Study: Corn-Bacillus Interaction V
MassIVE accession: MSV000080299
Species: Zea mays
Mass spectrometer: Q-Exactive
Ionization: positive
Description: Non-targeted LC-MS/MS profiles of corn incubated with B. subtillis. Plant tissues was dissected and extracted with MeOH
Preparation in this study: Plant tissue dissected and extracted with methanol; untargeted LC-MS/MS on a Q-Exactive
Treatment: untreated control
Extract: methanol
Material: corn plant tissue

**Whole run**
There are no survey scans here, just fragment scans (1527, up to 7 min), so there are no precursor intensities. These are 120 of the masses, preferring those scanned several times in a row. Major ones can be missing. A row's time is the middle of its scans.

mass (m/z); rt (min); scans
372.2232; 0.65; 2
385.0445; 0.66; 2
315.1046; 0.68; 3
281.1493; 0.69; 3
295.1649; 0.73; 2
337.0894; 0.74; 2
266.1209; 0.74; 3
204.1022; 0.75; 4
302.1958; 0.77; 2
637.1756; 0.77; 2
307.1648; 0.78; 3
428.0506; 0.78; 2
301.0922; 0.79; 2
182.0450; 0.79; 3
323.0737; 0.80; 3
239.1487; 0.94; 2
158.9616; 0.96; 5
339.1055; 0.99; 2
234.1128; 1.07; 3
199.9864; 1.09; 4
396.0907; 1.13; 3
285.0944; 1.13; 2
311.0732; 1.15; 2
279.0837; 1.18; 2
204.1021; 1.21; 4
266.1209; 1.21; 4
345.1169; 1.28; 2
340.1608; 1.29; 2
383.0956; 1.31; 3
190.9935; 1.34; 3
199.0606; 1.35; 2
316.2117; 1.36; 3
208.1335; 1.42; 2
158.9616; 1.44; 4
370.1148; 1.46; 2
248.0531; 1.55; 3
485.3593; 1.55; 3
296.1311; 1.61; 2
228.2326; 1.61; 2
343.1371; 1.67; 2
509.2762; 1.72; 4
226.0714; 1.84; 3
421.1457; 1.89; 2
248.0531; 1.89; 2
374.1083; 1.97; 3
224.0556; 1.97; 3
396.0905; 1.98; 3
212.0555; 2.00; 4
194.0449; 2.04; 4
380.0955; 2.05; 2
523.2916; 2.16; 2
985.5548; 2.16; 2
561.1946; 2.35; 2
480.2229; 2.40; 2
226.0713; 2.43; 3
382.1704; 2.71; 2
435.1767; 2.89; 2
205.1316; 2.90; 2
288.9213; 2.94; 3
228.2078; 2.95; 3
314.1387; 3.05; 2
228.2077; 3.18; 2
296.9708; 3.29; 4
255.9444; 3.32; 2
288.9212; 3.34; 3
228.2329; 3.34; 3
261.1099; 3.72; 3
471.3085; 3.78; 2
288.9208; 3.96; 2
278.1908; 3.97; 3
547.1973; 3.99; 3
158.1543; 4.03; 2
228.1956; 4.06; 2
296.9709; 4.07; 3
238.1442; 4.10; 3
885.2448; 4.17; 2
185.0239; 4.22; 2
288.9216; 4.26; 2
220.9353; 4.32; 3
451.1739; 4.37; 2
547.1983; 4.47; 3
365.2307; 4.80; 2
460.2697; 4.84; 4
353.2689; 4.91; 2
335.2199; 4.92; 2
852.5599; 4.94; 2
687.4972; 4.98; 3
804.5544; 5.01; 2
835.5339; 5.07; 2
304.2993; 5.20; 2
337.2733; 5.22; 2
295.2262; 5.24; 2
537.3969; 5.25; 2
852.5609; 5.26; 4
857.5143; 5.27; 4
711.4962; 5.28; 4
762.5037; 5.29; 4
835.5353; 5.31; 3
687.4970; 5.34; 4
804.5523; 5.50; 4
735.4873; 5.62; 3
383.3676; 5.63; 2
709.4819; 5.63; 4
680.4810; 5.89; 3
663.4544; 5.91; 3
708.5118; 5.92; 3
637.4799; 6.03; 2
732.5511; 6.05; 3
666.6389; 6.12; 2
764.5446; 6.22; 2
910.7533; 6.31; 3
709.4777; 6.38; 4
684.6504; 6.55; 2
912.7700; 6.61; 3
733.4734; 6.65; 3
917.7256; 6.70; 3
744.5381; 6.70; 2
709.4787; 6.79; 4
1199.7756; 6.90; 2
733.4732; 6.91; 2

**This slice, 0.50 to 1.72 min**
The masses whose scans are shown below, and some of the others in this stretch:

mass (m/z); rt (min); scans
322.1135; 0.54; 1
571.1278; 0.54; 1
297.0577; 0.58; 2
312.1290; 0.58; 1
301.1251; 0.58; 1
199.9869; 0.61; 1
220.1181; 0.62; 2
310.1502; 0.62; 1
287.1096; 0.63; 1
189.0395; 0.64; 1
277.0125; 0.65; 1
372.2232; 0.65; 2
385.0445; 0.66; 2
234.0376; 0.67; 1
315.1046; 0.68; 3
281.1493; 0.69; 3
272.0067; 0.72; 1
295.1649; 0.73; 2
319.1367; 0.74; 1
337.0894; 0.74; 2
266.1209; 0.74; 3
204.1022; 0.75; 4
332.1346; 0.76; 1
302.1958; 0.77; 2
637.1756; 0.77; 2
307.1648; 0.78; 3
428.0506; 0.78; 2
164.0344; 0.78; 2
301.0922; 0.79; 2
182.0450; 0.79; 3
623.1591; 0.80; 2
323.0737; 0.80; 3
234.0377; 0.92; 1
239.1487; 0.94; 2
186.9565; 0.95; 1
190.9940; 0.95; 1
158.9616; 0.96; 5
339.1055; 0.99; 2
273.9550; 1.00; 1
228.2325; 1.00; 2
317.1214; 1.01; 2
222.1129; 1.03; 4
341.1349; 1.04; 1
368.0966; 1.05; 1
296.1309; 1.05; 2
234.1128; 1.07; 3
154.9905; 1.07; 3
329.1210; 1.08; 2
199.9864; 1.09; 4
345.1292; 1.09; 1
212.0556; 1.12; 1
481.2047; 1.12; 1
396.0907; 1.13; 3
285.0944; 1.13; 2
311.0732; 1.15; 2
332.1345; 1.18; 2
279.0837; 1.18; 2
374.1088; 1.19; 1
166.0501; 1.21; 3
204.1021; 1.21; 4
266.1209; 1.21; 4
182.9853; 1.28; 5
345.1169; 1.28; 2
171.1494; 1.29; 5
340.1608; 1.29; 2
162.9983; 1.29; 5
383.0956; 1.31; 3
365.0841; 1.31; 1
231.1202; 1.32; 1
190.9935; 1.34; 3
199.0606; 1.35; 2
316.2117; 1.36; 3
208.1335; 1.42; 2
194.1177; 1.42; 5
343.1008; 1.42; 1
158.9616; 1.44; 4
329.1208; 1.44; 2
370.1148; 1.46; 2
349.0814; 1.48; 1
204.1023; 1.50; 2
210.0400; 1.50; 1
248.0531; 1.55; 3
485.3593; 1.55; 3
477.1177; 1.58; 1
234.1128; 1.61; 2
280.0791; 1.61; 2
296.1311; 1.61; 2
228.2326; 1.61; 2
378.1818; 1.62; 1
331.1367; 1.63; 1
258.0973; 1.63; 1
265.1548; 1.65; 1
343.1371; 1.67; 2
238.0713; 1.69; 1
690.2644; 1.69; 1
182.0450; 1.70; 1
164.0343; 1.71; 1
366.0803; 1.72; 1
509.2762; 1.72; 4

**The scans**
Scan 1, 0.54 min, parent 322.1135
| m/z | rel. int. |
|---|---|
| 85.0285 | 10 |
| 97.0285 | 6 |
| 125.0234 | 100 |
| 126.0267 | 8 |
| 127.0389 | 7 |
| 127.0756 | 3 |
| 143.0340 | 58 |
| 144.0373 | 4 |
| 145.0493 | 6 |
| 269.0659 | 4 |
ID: The ion is C12H20NO9+. Likely class: Organooxygen compounds.
Annotated peaks: 269.0659: C12H13O7+ (2 H2O + NH3 lost); 145.0493: C6H9O4+ (C6H11NO5 lost); 143.0340: C6H7O4+ (C6H13NO5 lost); 127.0389: C6H7O3+ (C6H13NO6 lost); 125.0234: C6H5O3+ (C6H15NO6 lost); 97.0285: C5H5O2+; 85.0285: C4H5O2+

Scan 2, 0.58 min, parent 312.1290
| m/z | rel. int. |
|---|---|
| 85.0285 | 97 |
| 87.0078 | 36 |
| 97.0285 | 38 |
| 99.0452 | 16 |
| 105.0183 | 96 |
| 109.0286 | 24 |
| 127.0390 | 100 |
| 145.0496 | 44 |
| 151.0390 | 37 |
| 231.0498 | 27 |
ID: Likely formula C11H18O9 ([M+NH4]+, ion C11H22NO9+). Likely class: Organooxygen compounds.
Ranked candidates for C11H18O9 [M+NH4]+: CCOC1OC(COC(=O)CC(=O)O)C(O)C(O)C1O (in silico): 19%; not listed: 81%
Annotated peaks: 231.0498: C9H11O7+; 151.0390: C8H7O3+; 145.0496: C6H9O4+ (C5H13NO5 lost); 127.0390: C6H7O3+; 109.0286: C6H5O2+; 105.0183: C3H5O4+; 97.0285: C5H5O2+; 87.0078: C3H3O3+; 85.0285: C4H5O2+

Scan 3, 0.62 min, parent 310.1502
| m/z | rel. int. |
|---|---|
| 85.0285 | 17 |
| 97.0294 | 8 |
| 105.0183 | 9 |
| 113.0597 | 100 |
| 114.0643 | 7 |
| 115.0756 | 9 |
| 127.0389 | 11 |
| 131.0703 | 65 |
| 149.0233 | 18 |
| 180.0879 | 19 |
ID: Likely formula C12H20O8 ([M+NH4]+, ion C12H24NO8+).
Annotated peaks: 149.0233: C8H5O3+; 131.0703: C6H11O3+ (C6H13NO5 lost); 127.0389: C6H7O3+; 115.0756: C6H11O2+ (C6H13NO6 lost); 113.0597: C6H9O2+ (C6H15NO6 lost); 105.0183: C3H5O4+; 97.0294: C5H5O2+; 85.0285: C4H5O2+

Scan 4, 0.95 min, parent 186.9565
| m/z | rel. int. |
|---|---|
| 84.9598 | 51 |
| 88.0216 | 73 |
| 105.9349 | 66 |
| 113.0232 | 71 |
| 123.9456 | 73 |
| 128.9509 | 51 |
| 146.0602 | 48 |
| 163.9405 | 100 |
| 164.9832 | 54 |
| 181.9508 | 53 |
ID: Likely inorganic or metal-containing ion.

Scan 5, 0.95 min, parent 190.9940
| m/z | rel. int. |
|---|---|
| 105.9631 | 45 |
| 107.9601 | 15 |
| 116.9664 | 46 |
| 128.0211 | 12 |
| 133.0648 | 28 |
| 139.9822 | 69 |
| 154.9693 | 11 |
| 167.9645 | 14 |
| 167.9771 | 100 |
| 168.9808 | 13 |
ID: Likely inorganic or metal-containing ion.

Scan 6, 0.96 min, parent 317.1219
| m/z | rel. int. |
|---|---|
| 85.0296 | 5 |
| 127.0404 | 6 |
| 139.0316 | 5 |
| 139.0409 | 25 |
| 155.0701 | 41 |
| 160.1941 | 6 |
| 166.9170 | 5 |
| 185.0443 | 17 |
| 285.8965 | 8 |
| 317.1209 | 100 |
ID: Mass differences fit C6H10O5 to 155.0701. Small ions: 155.0701 C8H11O3+.

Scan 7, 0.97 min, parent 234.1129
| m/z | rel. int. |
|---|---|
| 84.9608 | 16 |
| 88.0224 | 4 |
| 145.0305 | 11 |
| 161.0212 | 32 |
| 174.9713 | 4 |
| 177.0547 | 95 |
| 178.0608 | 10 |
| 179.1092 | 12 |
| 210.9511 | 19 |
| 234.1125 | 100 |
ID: The ion is C13H16NO3+. A better scan would help confirm this.

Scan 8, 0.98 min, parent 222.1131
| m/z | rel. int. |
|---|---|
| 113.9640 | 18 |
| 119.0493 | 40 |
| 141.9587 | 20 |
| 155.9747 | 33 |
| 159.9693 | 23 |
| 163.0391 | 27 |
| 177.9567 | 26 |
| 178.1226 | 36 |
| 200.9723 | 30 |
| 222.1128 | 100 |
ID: The ion is C12H16NO3+.

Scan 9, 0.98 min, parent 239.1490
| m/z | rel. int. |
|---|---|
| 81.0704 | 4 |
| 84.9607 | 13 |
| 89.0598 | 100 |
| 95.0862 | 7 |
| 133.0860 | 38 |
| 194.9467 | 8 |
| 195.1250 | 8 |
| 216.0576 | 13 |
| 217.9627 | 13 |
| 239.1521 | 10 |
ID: [M+H]+ of C10H22O6, probably pentaethylene glycol, OCCOCCOCCOCCOCCO. Likely class: Organooxygen compounds.
Ranked candidates for C10H22O6 [M+H]+: pentaethylene glycol, OCCOCCOCCOCCOCCO: 75%; not listed: 25%
Annotated peaks: 133.0860: C6H13O3+ (C4H10O3 lost); 95.0862: C7H11+; 89.0598: C4H9O2+ (C6H14O4 lost); 81.0704: C6H9+

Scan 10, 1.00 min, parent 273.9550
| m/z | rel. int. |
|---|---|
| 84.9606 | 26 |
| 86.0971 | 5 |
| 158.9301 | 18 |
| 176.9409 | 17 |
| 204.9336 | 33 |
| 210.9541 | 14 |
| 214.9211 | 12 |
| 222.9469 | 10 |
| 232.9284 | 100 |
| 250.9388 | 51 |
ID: Likely inorganic or metal-containing ion.

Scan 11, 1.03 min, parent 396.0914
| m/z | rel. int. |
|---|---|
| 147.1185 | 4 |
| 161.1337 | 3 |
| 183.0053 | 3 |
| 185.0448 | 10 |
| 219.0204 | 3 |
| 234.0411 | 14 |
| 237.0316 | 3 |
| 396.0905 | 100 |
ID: The ion is C15H19NNaO10+. A better scan would help confirm this.

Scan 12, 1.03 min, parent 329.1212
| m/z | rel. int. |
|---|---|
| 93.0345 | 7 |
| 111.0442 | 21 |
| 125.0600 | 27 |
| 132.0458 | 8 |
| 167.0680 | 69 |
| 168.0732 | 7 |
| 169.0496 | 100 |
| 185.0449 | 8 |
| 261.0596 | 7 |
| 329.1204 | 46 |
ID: Likely formula C13H22O8 ([M+Na]+, ion C13H22NaO8+).
Annotated peaks: 329.1204: C13H22NaO8+ (precursor); 185.0449: C8H9O5+; 169.0496: C8H9O4+; 167.0680: C7H12NaO3+ (C6H10O5 lost); 125.0600: C7H9O2+; 111.0442: C6H7O2+; 93.0345: C6H5O+

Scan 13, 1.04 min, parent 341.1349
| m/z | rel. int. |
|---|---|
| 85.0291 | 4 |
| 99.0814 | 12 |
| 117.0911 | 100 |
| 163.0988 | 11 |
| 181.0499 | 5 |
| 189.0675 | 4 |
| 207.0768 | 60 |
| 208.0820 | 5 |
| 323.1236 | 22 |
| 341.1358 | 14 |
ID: Best ion formula, uncertain: C15H21N2O7+.
Annotated peaks: 341.1358: C15H21N2O7+ (precursor); 323.1236: C15H19N2O6+ (H2O lost); 207.0768: C10H11N2O3+ (C5H10O4 lost); 181.0499: C9H9O4+ (C6H12N2O3 lost); 163.0988: C10H13NO+•; 117.0911: C6H13O2+; 99.0814: C6H11O+; 85.0291: C4H5O2+

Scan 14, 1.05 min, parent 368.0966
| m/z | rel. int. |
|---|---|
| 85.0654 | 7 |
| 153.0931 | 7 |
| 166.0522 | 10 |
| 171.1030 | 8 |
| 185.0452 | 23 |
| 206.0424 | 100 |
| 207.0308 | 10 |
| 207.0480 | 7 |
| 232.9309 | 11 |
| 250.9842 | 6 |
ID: Small ions: 85.0654 C5H9O+.

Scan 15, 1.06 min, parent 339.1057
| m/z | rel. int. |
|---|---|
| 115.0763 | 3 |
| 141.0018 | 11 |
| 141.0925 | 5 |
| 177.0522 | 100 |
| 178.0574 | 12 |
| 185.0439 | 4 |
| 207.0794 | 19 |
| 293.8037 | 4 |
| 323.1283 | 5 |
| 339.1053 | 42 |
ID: Likely formula C14H20O8 ([M+Na]+, ion C14H20NaO8+). A better scan would help confirm this.
Ranked candidates for C14H20O8 [M+Na]+: CC(C)=C1OC(C)=C(OC2OC(CO)C(O)C(O)C2O)C1=O: 10%; not listed: 90%
Annotated peaks: 339.1053: C14H20NaO8+ (precursor); 177.0522: C8H10NaO3+ (C6H10O5 lost)

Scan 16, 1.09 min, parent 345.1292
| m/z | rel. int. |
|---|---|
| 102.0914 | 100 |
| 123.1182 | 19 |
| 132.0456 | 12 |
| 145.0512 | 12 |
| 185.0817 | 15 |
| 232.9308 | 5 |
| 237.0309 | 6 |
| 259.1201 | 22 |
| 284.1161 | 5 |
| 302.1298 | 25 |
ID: Small ions: 145.0512 C7H5N4+, 102.0914 C5H12NO+.

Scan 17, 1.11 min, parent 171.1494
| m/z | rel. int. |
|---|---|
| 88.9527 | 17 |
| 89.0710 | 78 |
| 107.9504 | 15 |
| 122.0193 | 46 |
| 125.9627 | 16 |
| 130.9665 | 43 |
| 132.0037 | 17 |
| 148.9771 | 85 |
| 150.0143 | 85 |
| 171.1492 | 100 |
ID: Best ion formula, uncertain: C9H19N2O+. A better scan would help confirm this. Much of the strong signal is not assigned to this ion.

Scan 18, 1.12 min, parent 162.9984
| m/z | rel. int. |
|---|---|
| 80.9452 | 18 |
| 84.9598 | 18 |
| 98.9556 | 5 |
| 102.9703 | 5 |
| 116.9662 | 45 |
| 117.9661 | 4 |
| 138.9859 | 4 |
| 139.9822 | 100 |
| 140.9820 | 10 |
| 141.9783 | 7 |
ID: Likely inorganic or metal-containing ion.

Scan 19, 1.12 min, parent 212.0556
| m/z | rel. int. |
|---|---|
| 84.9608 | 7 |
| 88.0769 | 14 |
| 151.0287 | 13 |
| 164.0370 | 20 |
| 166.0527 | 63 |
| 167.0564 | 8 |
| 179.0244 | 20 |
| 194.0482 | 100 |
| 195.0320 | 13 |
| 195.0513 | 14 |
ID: The ion is C9H10NO5+. A better scan would help confirm this.

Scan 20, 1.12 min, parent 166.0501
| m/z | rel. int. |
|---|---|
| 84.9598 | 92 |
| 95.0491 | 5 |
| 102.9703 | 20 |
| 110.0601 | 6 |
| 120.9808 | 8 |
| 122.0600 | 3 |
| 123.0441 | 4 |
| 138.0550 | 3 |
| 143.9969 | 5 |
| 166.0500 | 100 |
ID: Probably not a sample metabolite as such: calcium adduct ion, CaC2H12N3O3+.

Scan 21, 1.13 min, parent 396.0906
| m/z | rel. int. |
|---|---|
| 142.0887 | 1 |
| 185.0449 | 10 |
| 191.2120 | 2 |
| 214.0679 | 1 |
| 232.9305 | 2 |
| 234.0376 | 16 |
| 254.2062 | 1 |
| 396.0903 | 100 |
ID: [M+Na]+ of C15H19NO10; a weak lead is DIMBOA + O-Hex, COc1ccc2c(c1)OC(OC1OC(CO)C(O)C(O)C1O)C(=O)N2O or something close to it.
Annotated peaks: 396.0903: C15H19NNaO10+ (precursor); 234.0376: C9H9NNaO5+ (C6H10O5 lost); 214.0679: C7H13NNaO5+ (C8H6O5 lost); 185.0449: C8H9O5+

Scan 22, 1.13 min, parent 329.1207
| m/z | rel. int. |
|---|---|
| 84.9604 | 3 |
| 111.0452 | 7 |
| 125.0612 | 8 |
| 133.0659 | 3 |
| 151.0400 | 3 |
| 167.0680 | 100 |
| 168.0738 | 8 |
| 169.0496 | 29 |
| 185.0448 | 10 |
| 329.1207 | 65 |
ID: Likely formula C13H22O8 ([M+Na]+, ion C13H22NaO8+).
Annotated peaks: 329.1207: C13H22NaO8+ (precursor); 185.0448: C8H9O5+; 169.0496: C8H9O4+; 167.0680: C7H12NaO3+ (C6H10O5 lost)

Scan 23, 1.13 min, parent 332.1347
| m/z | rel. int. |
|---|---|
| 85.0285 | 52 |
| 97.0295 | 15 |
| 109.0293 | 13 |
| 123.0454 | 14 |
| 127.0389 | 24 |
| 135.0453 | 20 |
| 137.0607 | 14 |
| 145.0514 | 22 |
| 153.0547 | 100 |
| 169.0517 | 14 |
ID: Likely formula C14H21NO8 ([M+H]+, ion C14H22NO8+). A better scan would help confirm this.
Annotated peaks: 169.0517: C11H7NO+•; 153.0547: C8H9O3+ (C6H13NO5 lost); 145.0514: C9H7NO+•; 137.0607: C8H9O2+ (C6H13NO6 lost); 127.0389: C6H7O3+; 109.0293: C6H5O2+; 97.0295: C5H5O2+; 85.0285: C4H5O2+

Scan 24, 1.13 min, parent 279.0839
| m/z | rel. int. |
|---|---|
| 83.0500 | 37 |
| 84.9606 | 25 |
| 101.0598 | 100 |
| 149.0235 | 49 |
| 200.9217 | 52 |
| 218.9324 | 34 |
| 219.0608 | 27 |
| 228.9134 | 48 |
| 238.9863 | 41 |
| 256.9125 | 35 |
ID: Small ions: 101.0598 C5H9O2+.

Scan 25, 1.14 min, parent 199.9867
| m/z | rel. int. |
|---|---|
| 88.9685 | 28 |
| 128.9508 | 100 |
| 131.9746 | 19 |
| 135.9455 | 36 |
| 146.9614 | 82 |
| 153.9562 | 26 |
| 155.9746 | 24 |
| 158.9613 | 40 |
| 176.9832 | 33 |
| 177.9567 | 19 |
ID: Likely inorganic or metal-containing ion.

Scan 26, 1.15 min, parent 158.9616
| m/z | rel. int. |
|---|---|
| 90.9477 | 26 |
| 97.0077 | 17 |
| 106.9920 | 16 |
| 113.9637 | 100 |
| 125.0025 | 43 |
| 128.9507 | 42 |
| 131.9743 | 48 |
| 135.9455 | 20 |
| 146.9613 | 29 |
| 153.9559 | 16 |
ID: Likely salt cluster ion.

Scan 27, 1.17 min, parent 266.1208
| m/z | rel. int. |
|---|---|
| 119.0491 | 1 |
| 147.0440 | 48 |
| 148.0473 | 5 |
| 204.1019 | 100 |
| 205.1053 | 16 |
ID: Likely formula C14H20NO2S ([M]+, ion C14H20NO2S+).
Ranked candidates for C14H20NO2S [M]+: C[S+](C)CCCNC(=O)C=Cc1ccc(O)cc1 (in silico): 24%; not listed: 76%
Annotated peaks: 204.1019: C12H14NO2+ (C2H6S lost); 147.0440: C9H7O2+ (C5H13NS lost)

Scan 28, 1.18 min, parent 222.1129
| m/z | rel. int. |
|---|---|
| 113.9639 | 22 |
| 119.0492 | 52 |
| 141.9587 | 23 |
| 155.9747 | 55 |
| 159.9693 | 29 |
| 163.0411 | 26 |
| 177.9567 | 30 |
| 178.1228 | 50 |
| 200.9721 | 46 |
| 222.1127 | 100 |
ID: The ion is C12H16NO3+. Much of the strong signal is not assigned to this ion.

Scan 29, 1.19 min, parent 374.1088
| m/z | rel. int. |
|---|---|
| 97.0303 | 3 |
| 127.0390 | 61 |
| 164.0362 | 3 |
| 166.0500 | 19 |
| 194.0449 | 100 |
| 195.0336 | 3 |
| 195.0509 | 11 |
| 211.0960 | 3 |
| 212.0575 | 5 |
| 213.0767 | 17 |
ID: Appears at about the same time as scan 21, and the two masses fit one molecule, C15H19NO10, as [M+Na]+ there and [M+H]+ here. [M+H]+ of C15H19NO10; probably DIMBOA + O-Hex, COc1ccc2c(c1)OC(OC1OC(CO)C(O)C(O)C1O)C(=O)N2O or a near isomer.
Annotated peaks: 213.0767: C10H13O5+ (C5H7NO5 lost); 194.0449: C9H8NO4+ (C6H12O6 lost); 166.0500: C8H8NO3+; 127.0390: C6H7O3+

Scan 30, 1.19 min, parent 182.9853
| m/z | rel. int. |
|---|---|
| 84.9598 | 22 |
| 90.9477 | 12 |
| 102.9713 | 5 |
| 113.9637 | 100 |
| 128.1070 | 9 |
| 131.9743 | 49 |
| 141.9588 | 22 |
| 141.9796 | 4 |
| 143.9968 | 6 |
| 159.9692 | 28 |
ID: Likely inorganic or metal-containing ion.

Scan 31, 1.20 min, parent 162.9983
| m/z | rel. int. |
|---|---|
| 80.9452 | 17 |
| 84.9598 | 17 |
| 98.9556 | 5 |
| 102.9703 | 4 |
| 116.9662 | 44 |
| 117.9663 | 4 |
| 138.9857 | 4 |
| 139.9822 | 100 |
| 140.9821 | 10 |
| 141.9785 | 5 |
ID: Likely inorganic or metal-containing ion.

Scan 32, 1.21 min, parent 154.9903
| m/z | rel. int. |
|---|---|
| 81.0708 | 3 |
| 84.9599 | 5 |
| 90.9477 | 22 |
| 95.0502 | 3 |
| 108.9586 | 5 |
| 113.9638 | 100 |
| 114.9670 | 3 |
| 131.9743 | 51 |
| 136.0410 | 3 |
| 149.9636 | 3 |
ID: Likely inorganic or metal-containing ion.

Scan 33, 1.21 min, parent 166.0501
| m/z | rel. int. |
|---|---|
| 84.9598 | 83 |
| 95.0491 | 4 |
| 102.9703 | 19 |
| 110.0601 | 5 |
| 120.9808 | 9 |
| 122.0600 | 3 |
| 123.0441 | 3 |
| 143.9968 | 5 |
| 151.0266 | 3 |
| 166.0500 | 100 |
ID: Probably not a sample metabolite as such: calcium adduct ion, CaC2H12N3O3+.

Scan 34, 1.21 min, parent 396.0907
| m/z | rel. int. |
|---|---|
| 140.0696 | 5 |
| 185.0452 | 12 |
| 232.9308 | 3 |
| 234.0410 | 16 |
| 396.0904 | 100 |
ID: Comes out with scan 29, and together they fit one molecule, C15H19NO10, as [M+H]+ there and [M+Na]+ here. That would make the ion C15H19NNaO10+.

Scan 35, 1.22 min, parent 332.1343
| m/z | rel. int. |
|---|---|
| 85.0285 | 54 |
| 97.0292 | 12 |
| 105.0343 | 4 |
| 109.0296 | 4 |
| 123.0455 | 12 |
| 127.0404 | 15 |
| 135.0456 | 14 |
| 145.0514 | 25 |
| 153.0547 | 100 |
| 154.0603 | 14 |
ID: Likely formula C14H21NO8 ([M+H]+, ion C14H22NO8+). A better scan would help confirm this.
Annotated peaks: 153.0547: C8H9O3+ (C6H13NO5 lost); 145.0514: C9H7NO+•; 97.0292: C5H5O2+; 85.0285: C4H5O2+

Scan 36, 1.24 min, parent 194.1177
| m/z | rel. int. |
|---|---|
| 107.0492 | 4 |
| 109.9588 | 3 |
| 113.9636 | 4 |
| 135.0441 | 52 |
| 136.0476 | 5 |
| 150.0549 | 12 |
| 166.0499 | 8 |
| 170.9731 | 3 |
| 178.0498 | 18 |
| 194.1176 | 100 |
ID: Likely formula C11H15NO2 ([M+H]+, ion C11H16NO2+).
Annotated peaks: 194.1176: C11H16NO2+ (precursor); 150.0549: C8H8NO2+ (C3H8 lost); 135.0441: C8H7O2+ (C3H9N lost); 107.0492: C7H7O+ (C4H9NO lost)

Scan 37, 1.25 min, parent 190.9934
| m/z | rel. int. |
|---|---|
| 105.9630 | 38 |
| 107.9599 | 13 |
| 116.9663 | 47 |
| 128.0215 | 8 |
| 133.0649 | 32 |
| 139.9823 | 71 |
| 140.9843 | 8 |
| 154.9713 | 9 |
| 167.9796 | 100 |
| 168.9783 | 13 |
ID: Likely inorganic or metal-containing ion.

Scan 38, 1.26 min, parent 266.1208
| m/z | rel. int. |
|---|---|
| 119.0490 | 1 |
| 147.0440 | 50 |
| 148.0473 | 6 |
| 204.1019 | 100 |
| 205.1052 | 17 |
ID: Likely formula C14H20NO2S ([M]+, ion C14H20NO2S+).
Ranked candidates for C14H20NO2S [M]+: C[S+](C)CCCNC(=O)C=Cc1ccc(O)cc1 (in silico): 24%; not listed: 76%
Annotated peaks: 204.1019: C12H14NO2+ (C2H6S lost); 147.0440: C9H7O2+ (C5H13NS lost)

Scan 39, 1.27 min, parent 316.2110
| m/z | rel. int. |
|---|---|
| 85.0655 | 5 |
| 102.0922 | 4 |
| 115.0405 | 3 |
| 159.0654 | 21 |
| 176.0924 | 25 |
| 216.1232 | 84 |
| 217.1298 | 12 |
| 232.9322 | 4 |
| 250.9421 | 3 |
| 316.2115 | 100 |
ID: [M+H]+ of C16H29NO5; best candidate, uncertain: COC(=O)CCC(=O)OCCN1C(C)(C)CC(O)CC1(C)C.
Ranked candidates for C16H29NO5 [M+H]+: COC(=O)CCC(=O)OCCN1C(C)(C)CC(O)CC1(C)C: 63%; C=C(CC(=O)OC)OOCCN1C(C)(C)CC(O)CC1(C)C: 6%; COC(=O)CCC(=O)OCCN1C(C)(C)CCC(O)C1(C)C: 3%; not listed: 28%
Annotated peaks: 316.2115: C16H30NO5+ (precursor); 216.1232: C10H18NO4+ (C6H12O lost); 176.0924: C7H14NO4+ (C9H16O lost); 159.0654: C7H11O4+ (C9H19NO lost); 102.0922: C5H12NO+; 85.0655: C5H9O+

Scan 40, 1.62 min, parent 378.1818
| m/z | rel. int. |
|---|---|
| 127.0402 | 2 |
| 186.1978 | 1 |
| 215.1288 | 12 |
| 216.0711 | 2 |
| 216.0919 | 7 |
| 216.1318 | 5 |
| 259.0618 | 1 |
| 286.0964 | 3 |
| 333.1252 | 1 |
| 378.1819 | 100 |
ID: Best ion formula, uncertain: C15H30NaO9+. What was isolated is the M+1 isotope of that ion.

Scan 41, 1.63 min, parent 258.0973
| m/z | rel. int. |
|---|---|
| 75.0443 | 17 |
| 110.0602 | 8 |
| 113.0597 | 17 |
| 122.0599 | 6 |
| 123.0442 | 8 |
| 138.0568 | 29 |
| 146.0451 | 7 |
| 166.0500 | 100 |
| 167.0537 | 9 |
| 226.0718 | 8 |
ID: Likely formula C11H15NO6 ([M+H]+, ion C11H16NO6+). Likely class: Carboxylic acids and derivatives.
Annotated peaks: 226.0718: C10H12NO5+ (CH4O lost); 166.0500: C8H8NO3+ (C3H8O3 lost); 146.0451: C5H8NO4+ (C6H8O2 lost); 123.0442: C7H7O2+ (C4H9NO4 lost); 122.0599: C7H8NO+ (C4H8O5 lost); 113.0597: C6H9O2+ (C5H7NO4 lost); 110.0602: C6H8NO+ (C5H8O5 lost); 75.0443: C3H7O2+ (C8H9NO4 lost)

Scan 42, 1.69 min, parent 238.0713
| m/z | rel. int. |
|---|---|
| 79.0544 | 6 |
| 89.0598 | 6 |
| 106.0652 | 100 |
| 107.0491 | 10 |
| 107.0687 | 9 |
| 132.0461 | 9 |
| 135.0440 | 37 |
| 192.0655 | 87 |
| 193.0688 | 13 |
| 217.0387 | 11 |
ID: [M+H]+ of C11H11NO5, probably 3-[[carboxy(phenyl)methyl]amino]-3-oxopropanoic acid, O=C(O)CC(=O)NC(C(=O)O)c1ccccc1. Likely class: Carboxylic acids and derivatives.
Ranked candidates for C11H11NO5 [M+H]+: 3-[[carboxy(phenyl)methyl]amino]-3-oxopropanoic acid, O=C(O)CC(=O)NC(C(=O)O)c1ccccc1: 72%; not listed: 28%
Annotated peaks: 192.0655: C10H10NO3+ (CH2O2 lost); 135.0440: C8H7O2+ (C3H5NO3 lost); 107.0491: C7H7O+ (C4H5NO4 lost); 106.0652: C7H8N+ (C4H4O5 lost); 79.0544: C6H7+ (C5H5NO5 lost)

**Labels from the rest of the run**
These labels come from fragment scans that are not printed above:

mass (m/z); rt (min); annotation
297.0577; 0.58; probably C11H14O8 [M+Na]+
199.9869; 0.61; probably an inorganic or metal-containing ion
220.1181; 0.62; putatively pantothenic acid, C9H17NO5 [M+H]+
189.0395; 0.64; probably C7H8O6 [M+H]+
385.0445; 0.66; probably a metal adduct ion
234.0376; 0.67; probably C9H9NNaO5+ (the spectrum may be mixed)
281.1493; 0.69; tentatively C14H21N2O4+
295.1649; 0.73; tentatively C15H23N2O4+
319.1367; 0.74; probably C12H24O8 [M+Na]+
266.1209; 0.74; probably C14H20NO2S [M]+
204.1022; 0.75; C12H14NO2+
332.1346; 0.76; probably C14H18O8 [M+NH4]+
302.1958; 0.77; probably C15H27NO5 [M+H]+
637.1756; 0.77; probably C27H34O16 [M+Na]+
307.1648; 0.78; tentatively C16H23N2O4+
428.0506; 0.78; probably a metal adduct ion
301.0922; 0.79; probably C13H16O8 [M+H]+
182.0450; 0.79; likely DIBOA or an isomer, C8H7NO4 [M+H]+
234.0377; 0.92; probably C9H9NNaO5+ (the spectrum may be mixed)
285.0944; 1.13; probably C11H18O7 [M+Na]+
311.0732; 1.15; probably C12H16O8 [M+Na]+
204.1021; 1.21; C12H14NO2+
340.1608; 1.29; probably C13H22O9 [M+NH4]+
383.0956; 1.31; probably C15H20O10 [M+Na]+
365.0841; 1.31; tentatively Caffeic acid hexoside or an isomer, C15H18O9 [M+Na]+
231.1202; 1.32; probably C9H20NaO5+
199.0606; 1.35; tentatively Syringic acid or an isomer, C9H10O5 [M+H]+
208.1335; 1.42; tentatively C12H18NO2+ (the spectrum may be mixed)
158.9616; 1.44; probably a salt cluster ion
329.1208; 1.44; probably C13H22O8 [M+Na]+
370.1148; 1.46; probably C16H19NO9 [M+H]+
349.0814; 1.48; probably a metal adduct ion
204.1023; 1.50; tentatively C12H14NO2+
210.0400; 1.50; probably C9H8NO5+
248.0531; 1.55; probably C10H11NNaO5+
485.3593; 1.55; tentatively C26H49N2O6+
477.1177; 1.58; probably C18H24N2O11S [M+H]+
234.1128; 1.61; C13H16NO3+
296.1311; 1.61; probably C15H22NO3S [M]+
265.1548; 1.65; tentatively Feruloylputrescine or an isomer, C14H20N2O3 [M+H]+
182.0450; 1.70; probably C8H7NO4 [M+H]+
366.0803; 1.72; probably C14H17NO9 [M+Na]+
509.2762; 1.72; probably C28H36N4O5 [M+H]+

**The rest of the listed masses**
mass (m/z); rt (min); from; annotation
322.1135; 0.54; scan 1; C12H20NO9+
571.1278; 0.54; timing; probably [2M+Na]+ of the molecule that gives 297.0577 (C11H14O8)
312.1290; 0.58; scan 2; probably C11H18O9 [M+NH4]+
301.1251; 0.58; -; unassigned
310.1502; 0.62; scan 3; probably C12H20O8 [M+NH4]+
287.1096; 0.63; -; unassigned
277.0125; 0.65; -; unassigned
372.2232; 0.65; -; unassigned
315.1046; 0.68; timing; probably [M+Na]+ of the molecule that gives 310.1502 (C12H20O8)
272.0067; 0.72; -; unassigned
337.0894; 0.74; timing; probably [M+Na]+ of the molecule that gives 332.1346 (C14H18O8)
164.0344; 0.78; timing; probably [M+H-H2O]+ of the molecule that gives 182.0450 (likely DIBOA or an isomer)
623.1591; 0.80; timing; probably [2M+Na]+ of the molecule that gives 301.0922 (C13H16O8)
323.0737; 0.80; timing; probably [M+Na]+ of the molecule that gives 301.0922 (C13H16O8)
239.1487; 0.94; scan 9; likely pentaethylene glycol, C10H22O6 [M+H]+, usually a lab contaminant
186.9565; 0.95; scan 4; probably an inorganic or metal-containing ion
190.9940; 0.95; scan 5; probably an inorganic or metal-containing ion
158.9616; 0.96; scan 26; probably a salt cluster ion
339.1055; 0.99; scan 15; probably C14H20O8 [M+Na]+
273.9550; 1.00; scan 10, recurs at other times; probably an inorganic or metal-containing ion (perhaps background, or a peak's tail)
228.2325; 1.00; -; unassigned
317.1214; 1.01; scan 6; unassigned
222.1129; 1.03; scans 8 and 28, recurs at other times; probably C12H16NO3+ (perhaps background, or a peak's tail)
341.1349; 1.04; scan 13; tentatively C15H21N2O7+
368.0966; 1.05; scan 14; unassigned
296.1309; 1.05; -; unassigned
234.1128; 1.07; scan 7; probably C13H16NO3+
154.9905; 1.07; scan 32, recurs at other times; probably an inorganic or metal-containing ion (perhaps background, or a peak's tail)
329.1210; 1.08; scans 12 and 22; probably C13H22O8 [M+Na]+
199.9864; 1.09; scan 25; probably an inorganic or metal-containing ion
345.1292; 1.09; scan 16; unassigned
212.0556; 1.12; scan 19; probably C9H10NO5+
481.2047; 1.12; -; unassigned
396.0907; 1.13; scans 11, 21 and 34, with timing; probably [M+Na]+ of the molecule that gives 374.1088 (likely DIMBOA + O-Hex or an isomer)
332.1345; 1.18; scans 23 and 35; probably C14H21NO8 [M+H]+
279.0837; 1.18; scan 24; unassigned
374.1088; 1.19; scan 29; likely DIMBOA + O-Hex or an isomer, C15H19NO10 [M+H]+
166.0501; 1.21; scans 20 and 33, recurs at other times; probably a calcium adduct ion (perhaps background, or a peak's tail)
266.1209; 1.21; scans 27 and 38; probably C14H20NO2S [M]+
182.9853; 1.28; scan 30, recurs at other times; probably an inorganic or metal-containing ion (perhaps background, or a peak's tail)
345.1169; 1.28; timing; probably [M+Na]+ of the molecule that gives 340.1608 (C13H22O9)
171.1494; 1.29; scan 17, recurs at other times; tentatively C9H19N2O+ (the spectrum may be mixed) (perhaps background, or a peak's tail)
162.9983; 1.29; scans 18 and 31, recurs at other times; probably an inorganic or metal-containing ion (perhaps background, or a peak's tail)
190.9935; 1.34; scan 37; probably an inorganic or metal-containing ion
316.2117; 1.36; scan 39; tentatively COC(=O)CCC(=O)OCCN1C(C)(C)CC(O)CC1(C)C, C16H29NO5 [M+H]+, usually a lab contaminant
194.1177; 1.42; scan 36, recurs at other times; probably C11H15NO2 [M+H]+ (perhaps background, or a peak's tail)
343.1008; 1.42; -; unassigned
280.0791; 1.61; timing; probably [M+Na]+ of the molecule that gives 258.0973 (C11H15NO6)
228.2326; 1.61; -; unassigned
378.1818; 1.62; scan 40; perhaps an isotope peak of C15H30NaO9+
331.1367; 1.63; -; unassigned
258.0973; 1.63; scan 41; probably C11H15NO6 [M+H]+
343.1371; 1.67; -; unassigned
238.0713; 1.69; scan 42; likely 3-[[carboxy(phenyl)methyl]amino]-3-oxopropanoic acid, C11H11NO5 [M+H]+
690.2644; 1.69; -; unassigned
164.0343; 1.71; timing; probably [M+H-H2O]+ of the molecule that gives 182.0450 (C8H7NO4)

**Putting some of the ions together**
- At 0.58 min, 2 masses probably come from one molecule, C11H14O8: 297.0577 [M+Na]+ and 571.1278 [2M+Na]+.
- At 0.62 min, 2 masses probably come from one molecule, C12H20O8: 310.1502 [M+NH4]+ and 315.1046 [M+Na]+.
- At 0.76 min, 2 masses probably come from one molecule, C14H18O8: 332.1346 [M+NH4]+ and 337.0894 [M+Na]+.
- At 0.79 min, 3 masses probably come from one molecule, C13H16O8: 301.0922 [M+H]+, 323.0737 [M+Na]+ and 623.1591 [2M+Na]+.
- At 0.79 min, 2 masses probably come from one molecule, likely DIBOA or an isomer (C8H7NO4): 182.0450 [M+H]+ and 164.0344 [M+H-H2O]+.
- At 1.19 min, 2 masses probably come from one molecule, likely DIMBOA + O-Hex or an isomer (C15H19NO10): 374.1088 [M+H]+ and 396.0907 [M+Na]+.
- At 1.29 min, 2 masses probably come from one molecule, C13H22O9: 340.1608 [M+NH4]+ and 345.1169 [M+Na]+.
- At 1.63 min, 2 masses probably come from one molecule, C11H15NO6: 258.0973 [M+H]+ and 280.0791 [M+Na]+.
- At 1.70 min, 2 masses probably come from one molecule, C8H7NO4: 182.0450 [M+H]+ and 164.0343 [M+H-H2O]+.